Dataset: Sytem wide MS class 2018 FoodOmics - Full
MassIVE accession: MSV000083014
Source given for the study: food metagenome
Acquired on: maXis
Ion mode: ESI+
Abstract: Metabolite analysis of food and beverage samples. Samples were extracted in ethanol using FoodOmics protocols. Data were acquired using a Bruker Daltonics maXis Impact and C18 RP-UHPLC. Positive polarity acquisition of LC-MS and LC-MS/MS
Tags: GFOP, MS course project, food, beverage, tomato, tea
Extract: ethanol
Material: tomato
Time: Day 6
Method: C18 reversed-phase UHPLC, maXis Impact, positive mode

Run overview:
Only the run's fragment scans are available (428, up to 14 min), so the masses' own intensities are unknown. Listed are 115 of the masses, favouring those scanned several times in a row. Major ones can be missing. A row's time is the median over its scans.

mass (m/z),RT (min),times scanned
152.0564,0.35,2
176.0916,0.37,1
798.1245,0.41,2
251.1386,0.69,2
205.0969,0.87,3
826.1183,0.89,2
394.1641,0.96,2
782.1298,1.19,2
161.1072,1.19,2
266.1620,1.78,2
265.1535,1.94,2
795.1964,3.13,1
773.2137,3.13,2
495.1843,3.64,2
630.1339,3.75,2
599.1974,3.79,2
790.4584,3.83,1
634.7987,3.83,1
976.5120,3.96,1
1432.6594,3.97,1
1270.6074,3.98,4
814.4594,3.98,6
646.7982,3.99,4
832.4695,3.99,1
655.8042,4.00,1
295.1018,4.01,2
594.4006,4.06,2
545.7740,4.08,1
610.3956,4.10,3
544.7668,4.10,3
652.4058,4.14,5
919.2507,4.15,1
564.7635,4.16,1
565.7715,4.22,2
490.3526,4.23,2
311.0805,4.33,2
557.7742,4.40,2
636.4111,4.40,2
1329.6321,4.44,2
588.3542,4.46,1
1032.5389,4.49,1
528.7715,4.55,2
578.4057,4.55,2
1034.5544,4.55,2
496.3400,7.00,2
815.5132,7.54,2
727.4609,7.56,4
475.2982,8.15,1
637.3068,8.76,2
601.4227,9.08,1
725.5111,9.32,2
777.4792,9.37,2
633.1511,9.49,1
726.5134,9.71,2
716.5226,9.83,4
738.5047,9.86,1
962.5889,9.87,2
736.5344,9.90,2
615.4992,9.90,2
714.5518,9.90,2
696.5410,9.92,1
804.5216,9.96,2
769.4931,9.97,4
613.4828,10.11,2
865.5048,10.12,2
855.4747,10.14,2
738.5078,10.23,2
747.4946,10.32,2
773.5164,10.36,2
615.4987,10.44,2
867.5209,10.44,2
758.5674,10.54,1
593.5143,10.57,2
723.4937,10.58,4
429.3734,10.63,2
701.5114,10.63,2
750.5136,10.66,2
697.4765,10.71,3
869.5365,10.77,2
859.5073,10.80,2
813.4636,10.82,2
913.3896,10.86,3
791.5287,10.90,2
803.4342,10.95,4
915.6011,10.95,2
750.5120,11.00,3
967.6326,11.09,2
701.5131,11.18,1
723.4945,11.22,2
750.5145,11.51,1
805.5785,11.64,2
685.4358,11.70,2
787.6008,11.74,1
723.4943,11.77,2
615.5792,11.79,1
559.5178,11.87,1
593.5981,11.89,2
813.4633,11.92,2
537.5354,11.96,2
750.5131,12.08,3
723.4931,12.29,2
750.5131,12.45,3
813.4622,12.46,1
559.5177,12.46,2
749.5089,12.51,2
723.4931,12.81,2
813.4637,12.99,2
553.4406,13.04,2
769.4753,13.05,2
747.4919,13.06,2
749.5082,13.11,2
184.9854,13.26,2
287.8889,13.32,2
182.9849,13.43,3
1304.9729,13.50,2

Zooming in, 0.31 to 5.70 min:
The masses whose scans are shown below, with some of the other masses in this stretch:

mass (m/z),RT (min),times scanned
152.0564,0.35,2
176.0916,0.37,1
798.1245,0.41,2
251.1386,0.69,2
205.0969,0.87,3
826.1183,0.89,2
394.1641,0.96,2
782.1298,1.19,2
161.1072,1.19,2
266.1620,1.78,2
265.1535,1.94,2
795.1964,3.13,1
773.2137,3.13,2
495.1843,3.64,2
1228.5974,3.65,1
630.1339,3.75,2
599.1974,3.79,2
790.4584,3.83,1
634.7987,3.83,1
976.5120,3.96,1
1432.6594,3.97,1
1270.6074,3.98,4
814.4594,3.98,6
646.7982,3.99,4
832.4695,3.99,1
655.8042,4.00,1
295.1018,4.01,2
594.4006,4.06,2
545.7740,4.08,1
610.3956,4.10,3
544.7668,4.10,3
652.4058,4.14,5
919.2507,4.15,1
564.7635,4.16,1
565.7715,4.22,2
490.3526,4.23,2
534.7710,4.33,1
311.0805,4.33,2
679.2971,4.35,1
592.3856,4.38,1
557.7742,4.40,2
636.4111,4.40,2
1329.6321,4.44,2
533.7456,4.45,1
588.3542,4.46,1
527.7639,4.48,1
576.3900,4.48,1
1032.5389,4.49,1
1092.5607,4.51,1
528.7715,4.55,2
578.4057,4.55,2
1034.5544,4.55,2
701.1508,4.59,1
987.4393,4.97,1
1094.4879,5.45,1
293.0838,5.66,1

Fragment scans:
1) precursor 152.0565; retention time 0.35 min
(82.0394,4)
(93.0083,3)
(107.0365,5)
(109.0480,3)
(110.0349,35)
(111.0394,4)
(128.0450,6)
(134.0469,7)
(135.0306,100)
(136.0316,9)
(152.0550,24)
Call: Neutral formula C5H5N5O ([M+H]+); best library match guanine, SMILES Nc1nc(O)c2[nH]cnc2n1. Class: Imidazopyrimidines.
Fragment ions: m/z 110.0349 C4H4N3O+ (CH2N2 lost); m/z 134.0469 C5H4N5+ (H2O lost); m/z 135.0306 C5H3N4O+ (NH3 lost); m/z 152.0550 precursor

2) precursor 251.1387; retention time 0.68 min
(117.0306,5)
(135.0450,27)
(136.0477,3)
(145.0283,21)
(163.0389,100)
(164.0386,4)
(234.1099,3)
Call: Composition C13H19N2O3+; not identified further. This ion alone may not settle the call. Confidence 0.98.
Fragment ions: m/z 163.0389 C9H7O3+ (C4H12N2 lost)

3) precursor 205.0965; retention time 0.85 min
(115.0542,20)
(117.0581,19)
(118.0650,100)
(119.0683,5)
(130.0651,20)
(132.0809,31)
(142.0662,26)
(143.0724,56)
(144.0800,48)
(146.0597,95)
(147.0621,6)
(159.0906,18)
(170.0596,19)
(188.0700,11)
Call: C11H12N2O2, seen as [M+H]+. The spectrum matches Tryptophan, NC(Cc1c[nH]c2ccccc12)C(=O)O (MSI level 2). (Organoheterocyclic compounds > Indoles and derivatives).
Fragment ions: m/z 115.0542 C9H7+ (C2H6N2O2 lost); m/z 117.0581 C8H7N+•; m/z 118.0650 C8H8N+ (*c1c[nH]c2ccccc12); m/z 130.0651 C9H8N+ indolylmethyl (quinolinium); m/z 132.0809 C9H10N+ (*Cc1c[nH]c2ccccc12); m/z 143.0724 C10H9N+•; m/z 144.0800 C10H10N+ (CH3NO2 lost); m/z 146.0597 C9H8NO+ (C2H5NO lost); m/z 159.0906 C10H11N2+ tryptophan immonium; m/z 170.0596 C11H8NO+ (H2O + NH3 lost); m/z 188.0700 C11H10NO2+ (NH3 lost)

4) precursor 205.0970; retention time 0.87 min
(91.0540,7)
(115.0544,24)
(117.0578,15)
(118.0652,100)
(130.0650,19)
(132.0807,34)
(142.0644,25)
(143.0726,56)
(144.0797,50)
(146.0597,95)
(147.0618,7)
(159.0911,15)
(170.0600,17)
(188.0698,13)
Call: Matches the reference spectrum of Tryptophan. Formula C11H12N2O2, ion [M+H]+, structure c1ccc2[nH]cc(CC(N)C(=O)O)c2c1. Compound class: Organoheterocyclic compounds > Indoles and derivatives.
Fragment ions: m/z 91.0540 C7H7+ (C4H6N2O2 lost); m/z 115.0544 C9H7+ (C2H6N2O2 lost); m/z 117.0578 C8H7N+•; m/z 118.0652 C8H8N+ (*c1c[nH]c2ccccc12); m/z 130.0650 C9H8N+ indolylmethyl (quinolinium); m/z 132.0807 C9H10N+ (*Cc1c[nH]c2ccccc12); m/z 142.0644 C10H8N+ (CH5NO2 lost); m/z 143.0726 C10H9N+•; m/z 146.0597 C9H8NO+ (C2H5NO lost); m/z 159.0911 C10H11N2+ tryptophan immonium; m/z 170.0600 C11H8NO+ (H2O + NH3 lost); m/z 188.0698 C11H10NO2+ (NH3 lost)

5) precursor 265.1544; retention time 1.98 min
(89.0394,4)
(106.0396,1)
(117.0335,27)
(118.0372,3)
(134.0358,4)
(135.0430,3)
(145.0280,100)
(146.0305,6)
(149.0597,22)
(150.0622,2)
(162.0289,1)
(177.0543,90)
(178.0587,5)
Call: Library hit: Feruloylputrescine; C14H20N2O3; [M+H]+; COc1cc(C=CC(=O)NCCCCN)ccc1O. (Phenylpropanoids and polyketides / Cinnamic acids and derivatives).
Fragment ions: m/z 89.0394 C7H5+ (C7H16N2O3 lost); m/z 117.0335 C8H5O+ (C6H16N2O2 lost); m/z 135.0430 C8H7O2+ (C6H14N2O lost); m/z 145.0280 C9H5O2+; m/z 149.0597 C9H9O2+ (*C=Cc1ccc(O)c(OC)c1); m/z 177.0543 C10H9O3+ feruloyl acylium

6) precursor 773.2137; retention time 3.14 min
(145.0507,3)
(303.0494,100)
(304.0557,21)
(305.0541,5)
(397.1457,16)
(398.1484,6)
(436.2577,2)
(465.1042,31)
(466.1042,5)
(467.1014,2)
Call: Level 2: quercetin-3-O-glc-1-3-rham-1-6-glucoside | C33H40O21 | [M+H]+ | CC1OC(OCC2OC(Oc3c(-c4ccc(O)c(O)c4)oc4cc(O)cc(O)c4c3=O)C(O)C(O)C2O)C(O)C(OC2OC(CO)C(O)C(O)C2O)C1O No standard was run, so an isomer is possible. Class: Flavonoids.
Fragment ions: m/z 303.0494 C15H11O7+; m/z 465.1042 C21H21O12+

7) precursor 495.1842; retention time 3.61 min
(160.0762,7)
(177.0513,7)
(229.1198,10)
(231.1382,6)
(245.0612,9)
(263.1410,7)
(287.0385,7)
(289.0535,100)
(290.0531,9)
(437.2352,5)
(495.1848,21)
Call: C22H32NaO11+; most likely C22H32O11 as [M+Na]+. No structure assigned. Confidence 0.96.
Fragment ions: m/z 177.0513 C8H10NaO3+; m/z 229.1198 C13H18NaO2+; m/z 231.1382 C15H19O2+; m/z 263.1410 C17H20NaO+; m/z 289.0535 C9H14NaO9+; m/z 495.1848 precursor

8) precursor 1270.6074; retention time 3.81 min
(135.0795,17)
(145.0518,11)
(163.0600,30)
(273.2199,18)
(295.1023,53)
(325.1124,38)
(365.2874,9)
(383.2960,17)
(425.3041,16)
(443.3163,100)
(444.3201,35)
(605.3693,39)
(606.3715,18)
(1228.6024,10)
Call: Composition C58H96NO29+; not identified further. Confidence 0.95. Likely class: Steroids and steroid derivatives.
Fragment ions: m/z 135.0795 C9H11O+; m/z 163.0600 C6H11O5+; m/z 273.2199 C19H29O+; m/z 295.1023 C11H19O9+; m/z 325.1124 C12H21O10+; m/z 383.2960 C26H39O2+; m/z 425.3041 C28H41O3+; m/z 443.3163 C28H43O4+; m/z 1228.6024 C57H96O28+•

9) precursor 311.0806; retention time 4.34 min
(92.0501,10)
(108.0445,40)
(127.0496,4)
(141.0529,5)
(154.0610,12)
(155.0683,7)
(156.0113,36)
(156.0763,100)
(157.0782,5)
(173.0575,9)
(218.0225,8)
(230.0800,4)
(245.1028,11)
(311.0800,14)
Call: [M+H]+ of C12H14N4O4S, probably Sulfadimethoxine, COc1cc(NS(=O)(=O)c2ccc(N)cc2)nc(OC)n1. Confidence 0.79. Likely class: Benzene and substituted derivatives.
Candidates for C12H14N4O4S [M+H]+, with the chance of each: Sulfadimethoxine, COc1cc(NS(=O)(=O)c2ccc(N)cc2)nc(OC)n1: 0.79; sulphamoprine, COc1cc(OC)nc(NS(=O)(=O)c2ccc(N)cc2)n1: 0.09; Sulfadoxine, COc1ncnc(NS(=O)(=O)c2ccc(N)cc2)c1OC: 0.05; not listed: 0.07
Fragment ions: m/z 92.0501 C6H6N+ (*c1ccc(N)cc1); m/z 108.0445 C6H6NO+; m/z 154.0610 C6H8N3O2+ (*Nc1cc(OC)nc(OC)n1); m/z 156.0113 C6H6NO2S+ (*S(=O)(=O)c1ccc(N)cc1); m/z 156.0763 C6H10N3O2+ (*Nc1cc(OC)nc(OC)n1); m/z 218.0225 C6H8N3O4S+ (*S(=O)(=O)Nc1cc(OC)nc(OC)n1); m/z 245.1028 C12H13N4O2+ (H2O2S lost); m/z 311.0800 precursor

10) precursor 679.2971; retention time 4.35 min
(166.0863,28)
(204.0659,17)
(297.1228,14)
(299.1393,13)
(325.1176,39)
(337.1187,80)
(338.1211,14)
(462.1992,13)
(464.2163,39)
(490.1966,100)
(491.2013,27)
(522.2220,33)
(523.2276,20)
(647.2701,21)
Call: [M+H]+ of C35H42N4O10; best candidate, uncertain: Hv-NCC-1, COC(=O)C1C(=O)c2c([nH]c(Cc3[nH]c(C=O)c(C)c3CCO)c2C)C1c1[nH]c(CC2NC(=O)C(C(O)CO)=C2C)c(C)c1CCC(=O)O. Confidence 0.68. Likely class: Tetrapyrroles and derivatives.
Candidates for C35H42N4O10 [M+H]+, with the chance of each: Hv-NCC-1, COC(=O)C1C(=O)c2c([nH]c(Cc3[nH]c(C=O)c(C)c3CCO)c2C)C1c1[nH]c(CC2NC(=O)C(C(O)CO)=C2C)c(C)c1CCC(=O)O: 0.68; not listed: 0.32
Fragment ions: m/z 166.0863 C9H12NO2+; m/z 204.0659 C11H10NO3+; m/z 297.1228 C17H17N2O3+; m/z 299.1393 C17H19N2O3+; m/z 325.1176 C18H17N2O4+; m/z 337.1187 C19H17N2O4+; m/z 462.1992 C23H30N2O8+•; m/z 464.2163 C26H30N3O5+; m/z 490.1966 C27H28N3O6+ (C8H15NO4 lost); m/z 522.2220 C28H32N3O7+ (C7H11NO3 lost); m/z 523.2276 C25H35N2O10+ (C10H8N2 lost); m/z 647.2701 C34H39N4O9+ (CH4O lost)

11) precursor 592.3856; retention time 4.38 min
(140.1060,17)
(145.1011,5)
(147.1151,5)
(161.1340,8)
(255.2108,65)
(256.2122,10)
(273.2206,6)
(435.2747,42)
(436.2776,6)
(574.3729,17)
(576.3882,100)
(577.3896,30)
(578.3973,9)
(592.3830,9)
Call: C33H54NO8+; most likely C33H53NO8 as [M+H]+. No structure assigned. Confidence 0.91. Likely class: Steroids and steroid derivatives.
Fragment ions: m/z 140.1060 C8H14NO+; m/z 145.1011 C11H13+; m/z 255.2108 C19H27+; m/z 273.2206 C19H29O+; m/z 435.2747 C25H39O6+ (C8H15NO2 lost); m/z 574.3729 C33H52NO7+ (H2O lost); m/z 592.3830 precursor

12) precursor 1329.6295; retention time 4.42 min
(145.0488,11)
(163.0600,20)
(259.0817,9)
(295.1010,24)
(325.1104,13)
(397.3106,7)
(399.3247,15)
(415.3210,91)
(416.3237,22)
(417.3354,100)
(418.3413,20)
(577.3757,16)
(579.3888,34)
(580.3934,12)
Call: Tentative composition C61H101O31+. Confidence 0.53.
Fragment ions: m/z 145.0488 C6H9O4+; m/z 163.0600 C6H11O5+; m/z 259.0817 C11H15O7+; m/z 295.1010 C11H19O9+; m/z 397.3106 C27H41O2+; m/z 399.3247 C27H43O2+; m/z 415.3210 C27H43O3+; m/z 417.3354 C27H45O3+

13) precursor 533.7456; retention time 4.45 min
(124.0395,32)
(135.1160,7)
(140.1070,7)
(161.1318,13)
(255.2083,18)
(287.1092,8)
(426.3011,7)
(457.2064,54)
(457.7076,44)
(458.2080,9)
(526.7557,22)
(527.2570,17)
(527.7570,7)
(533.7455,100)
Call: Low-mass fragments fit 161.1318 C12H17+, 140.1070 C8H14NO+, 135.1160 C10H15+, 124.0395 C6H6NO2+.

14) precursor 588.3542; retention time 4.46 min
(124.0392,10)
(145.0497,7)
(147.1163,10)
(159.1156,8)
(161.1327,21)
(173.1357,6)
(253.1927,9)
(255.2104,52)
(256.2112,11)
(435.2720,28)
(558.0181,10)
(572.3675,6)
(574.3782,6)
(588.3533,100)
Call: Low-mass fragments fit 161.1327 C12H17+, 147.1163 C11H15+, 124.0392 C6H6NO2+.

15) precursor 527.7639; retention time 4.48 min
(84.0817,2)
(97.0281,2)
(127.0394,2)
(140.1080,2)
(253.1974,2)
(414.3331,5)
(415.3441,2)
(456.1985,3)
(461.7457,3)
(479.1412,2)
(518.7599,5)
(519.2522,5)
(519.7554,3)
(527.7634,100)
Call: Low-mass fragments fit 127.0394 C6H7O3+.

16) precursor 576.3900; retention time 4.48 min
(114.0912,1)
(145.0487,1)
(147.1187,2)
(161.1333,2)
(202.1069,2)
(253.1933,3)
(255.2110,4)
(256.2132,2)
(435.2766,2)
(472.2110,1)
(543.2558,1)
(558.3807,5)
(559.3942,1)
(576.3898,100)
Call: Tentative composition C33H54NO7+. This scan alone may not settle the call.

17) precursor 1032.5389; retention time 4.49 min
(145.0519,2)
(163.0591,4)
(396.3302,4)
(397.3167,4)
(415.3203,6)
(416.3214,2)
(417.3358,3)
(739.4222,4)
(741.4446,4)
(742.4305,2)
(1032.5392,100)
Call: Tentative composition C50H82NO21+. Confidence 0.79.
Fragment ions: m/z 163.0591 C6H11O5+; m/z 415.3203 C27H43O3+; m/z 417.3358 C27H45O3+; m/z 739.4222 C39H63O13+; m/z 1032.5392 precursor

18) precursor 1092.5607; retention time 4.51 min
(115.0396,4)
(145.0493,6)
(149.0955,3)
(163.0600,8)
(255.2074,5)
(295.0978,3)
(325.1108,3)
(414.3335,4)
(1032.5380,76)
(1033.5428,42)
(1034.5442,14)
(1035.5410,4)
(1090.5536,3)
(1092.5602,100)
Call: Tentative composition C52H86NO23+. Confidence 0.53.
Candidates for C52H85NO23 [M+H]+, with the chance of each: CC(=O)OC1CC(C)CNC12OC1CC3C4CCC5CC(OC6OC(CO)C(OC7OC(CO)C(O)C(OC8OCC(O)C(O)C8O)C7OC7OC(CO)C(O)C(O)C7O)C(O)C6O)CCC5(C)C4CCC3(C)C1C2C: 0.40; not listed: 0.60
Fragment ions: m/z 115.0396 C5H7O3+; m/z 145.0493 C6H9O4+; m/z 149.0955 C10H13O+; m/z 163.0600 C6H11O5+; m/z 1032.5380 C50H82NO21+ (C2H4O2 lost); m/z 1033.5428 C50H83NO21+•; m/z 1035.5410 C50H83O22+ (C2H3NO lost)

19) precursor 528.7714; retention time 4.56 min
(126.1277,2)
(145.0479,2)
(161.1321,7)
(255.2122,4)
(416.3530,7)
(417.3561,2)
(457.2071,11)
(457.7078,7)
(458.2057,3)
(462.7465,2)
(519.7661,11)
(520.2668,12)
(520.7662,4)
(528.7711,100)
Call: Low-mass fragments fit 161.1321 C12H17+, 126.1277 C8H16N+.

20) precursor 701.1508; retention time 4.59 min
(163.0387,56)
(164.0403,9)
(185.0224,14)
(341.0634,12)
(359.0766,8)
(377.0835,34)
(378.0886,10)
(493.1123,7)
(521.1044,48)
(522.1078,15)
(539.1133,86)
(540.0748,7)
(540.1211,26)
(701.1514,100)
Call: [M+Na]+ of C34H30O15; best candidate, uncertain: 3,4,5-tricaffeoylquinic acid, O=C(C=Cc1ccc(O)c(O)c1)OC1CC(O)(C(=O)O)CC(OC(=O)C=Cc2ccc(O)c(O)c2)C1OC(=O)C=Cc1ccc(O)c(O)c1. Confidence 0.52. Likely class: Organooxygen compounds.
Candidates for C34H30O15 [M+Na]+, with the chance of each: 3,4,5-tricaffeoylquinic acid, O=C(C=Cc1ccc(O)c(O)c1)OC1CC(O)(C(=O)O)CC(OC(=O)C=Cc2ccc(O)c(O)c2)C1OC(=O)C=Cc1ccc(O)c(O)c1: 0.52; 1,3,5-Tricaffeoylquinic acid, O=C(C=Cc1ccc(O)c(O)c1)OC1CC(OC(=O)C=Cc2ccc(O)c(O)c2)(C(=O)O)CC(OC(=O)C=Cc2ccc(O)c(O)c2)C1O: 0.11; O=C(C=Cc1ccc(O)c(O)c1)OC1CC(OC(=O)C=Cc2ccc(O)c(O)c2)(C(=O)O)CC(O)C1OC(=O)C=Cc1ccc(O)c(O)c1: 0.05; O=C(C=Cc1ccc(O)c(O)c1)OC1CCC(O)(C(=O)O)C(OC(=O)C=Cc2ccc(O)c(O)c2)C1OC(=O)C=Cc1ccc(O)c(O)c1: 0.05; not listed: 0.27
Fragment ions: m/z 163.0387 C9H7O3+; m/z 341.0634 C16H14NaO7+; m/z 359.0766 C18H15O8+; m/z 377.0835 C16H18NaO9+; m/z 521.1044 C25H22NaO11+ (C9H8O4 lost); m/z 539.1133 C25H24NaO12+ (C9H6O3 lost); m/z 540.1211 C25H25NaO12+•; m/z 701.1514 precursor

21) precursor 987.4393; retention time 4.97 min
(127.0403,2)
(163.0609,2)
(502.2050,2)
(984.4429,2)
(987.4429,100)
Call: Composition C45H72NaO22+; not identified further. This ion alone may not settle the call.

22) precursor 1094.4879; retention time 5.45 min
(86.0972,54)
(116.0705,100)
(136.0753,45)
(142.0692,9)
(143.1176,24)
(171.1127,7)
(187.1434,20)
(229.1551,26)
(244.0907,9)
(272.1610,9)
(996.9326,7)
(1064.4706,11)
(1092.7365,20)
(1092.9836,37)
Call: Low-mass fragments fit 171.1127 C8H15N2O2+, 116.0705 C5H10NO2+, 86.0972 C5H12N+. Commonly read as 86.0972 (leucine or isoleucine immonium), though other structures fit.

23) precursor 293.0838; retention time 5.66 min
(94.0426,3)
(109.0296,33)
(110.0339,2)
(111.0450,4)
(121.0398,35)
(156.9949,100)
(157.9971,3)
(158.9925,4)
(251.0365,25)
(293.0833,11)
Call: Tentative composition C15H17O4S+. This ion alone may not settle the call. Confidence 0.67.
Fragment ions: m/z 156.9949 C6H5O3S+ (C9H12O lost); m/z 251.0365 C12H11O4S+ (C3H6 lost); m/z 293.0833 precursor

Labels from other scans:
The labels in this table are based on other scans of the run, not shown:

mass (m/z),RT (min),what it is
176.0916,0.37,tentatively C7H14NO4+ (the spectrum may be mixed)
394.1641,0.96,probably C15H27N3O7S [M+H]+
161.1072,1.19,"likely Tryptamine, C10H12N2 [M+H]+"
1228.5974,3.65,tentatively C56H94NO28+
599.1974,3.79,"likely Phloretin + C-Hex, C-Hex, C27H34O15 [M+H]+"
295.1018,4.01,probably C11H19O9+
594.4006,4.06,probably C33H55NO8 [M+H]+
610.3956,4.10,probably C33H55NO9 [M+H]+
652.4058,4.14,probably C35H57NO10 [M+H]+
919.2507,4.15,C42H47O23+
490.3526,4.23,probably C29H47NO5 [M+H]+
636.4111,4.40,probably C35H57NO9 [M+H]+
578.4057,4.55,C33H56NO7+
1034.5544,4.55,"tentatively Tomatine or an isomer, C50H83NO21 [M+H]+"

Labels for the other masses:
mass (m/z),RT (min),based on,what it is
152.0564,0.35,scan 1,"putatively guanine, C5H5N5O [M+H]+"
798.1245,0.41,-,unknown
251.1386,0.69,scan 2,probably C13H19N2O3+
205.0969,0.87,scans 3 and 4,"putatively Tryptophan, C11H12N2O2 [M+H]+"
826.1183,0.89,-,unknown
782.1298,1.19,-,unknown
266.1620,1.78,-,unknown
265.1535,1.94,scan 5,"putatively Feruloylputrescine, C14H20N2O3 [M+H]+"
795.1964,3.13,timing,probably [M+Na]+ of the molecule that gives 773.2137 (putatively quercetin-3-O-glc-1-3-rham-1-6-glucoside or an isomer)
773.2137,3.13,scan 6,"putatively quercetin-3-O-glc-1-3-rham-1-6-glucoside or an isomer, C33H40O21 [M+H]+"
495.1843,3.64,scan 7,probably C22H32O11 [M+Na]+
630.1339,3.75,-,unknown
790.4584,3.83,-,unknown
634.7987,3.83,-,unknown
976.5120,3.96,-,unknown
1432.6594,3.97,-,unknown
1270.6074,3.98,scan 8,C58H96NO29+
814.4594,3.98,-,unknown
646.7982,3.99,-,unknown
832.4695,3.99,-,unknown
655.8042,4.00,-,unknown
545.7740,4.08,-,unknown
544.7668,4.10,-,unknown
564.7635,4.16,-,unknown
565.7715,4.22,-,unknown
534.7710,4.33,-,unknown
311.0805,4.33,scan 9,"likely Sulfadimethoxine, C12H14N4O4S [M+H]+, often an added standard"
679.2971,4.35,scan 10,"tentatively Hv-NCC-1, C35H42N4O10 [M+H]+"
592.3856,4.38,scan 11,probably C33H53NO8 [M+H]+
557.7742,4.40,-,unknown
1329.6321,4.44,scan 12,tentatively C61H101O31+
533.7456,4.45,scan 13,unknown
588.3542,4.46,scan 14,unknown
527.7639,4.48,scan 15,unknown
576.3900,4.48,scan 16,tentatively C33H54NO7+
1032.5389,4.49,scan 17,tentatively C50H82NO21+
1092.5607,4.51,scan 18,tentatively C52H86NO23+
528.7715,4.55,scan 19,unknown
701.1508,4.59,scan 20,"tentatively 3,4,5-tricaffeoylquinic acid, C34H30O15 [M+Na]+"
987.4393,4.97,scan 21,probably C45H72NaO22+
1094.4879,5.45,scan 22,unknown
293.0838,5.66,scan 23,tentatively C15H17O4S+

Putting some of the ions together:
- At 3.13 min, 2 masses probably come from one molecule, putatively quercetin-3-O-glc-1-3-rham-1-6-glucoside or an isomer (C33H40O21): 773.2137 [M+H]+ and 795.1964 [M+Na]+.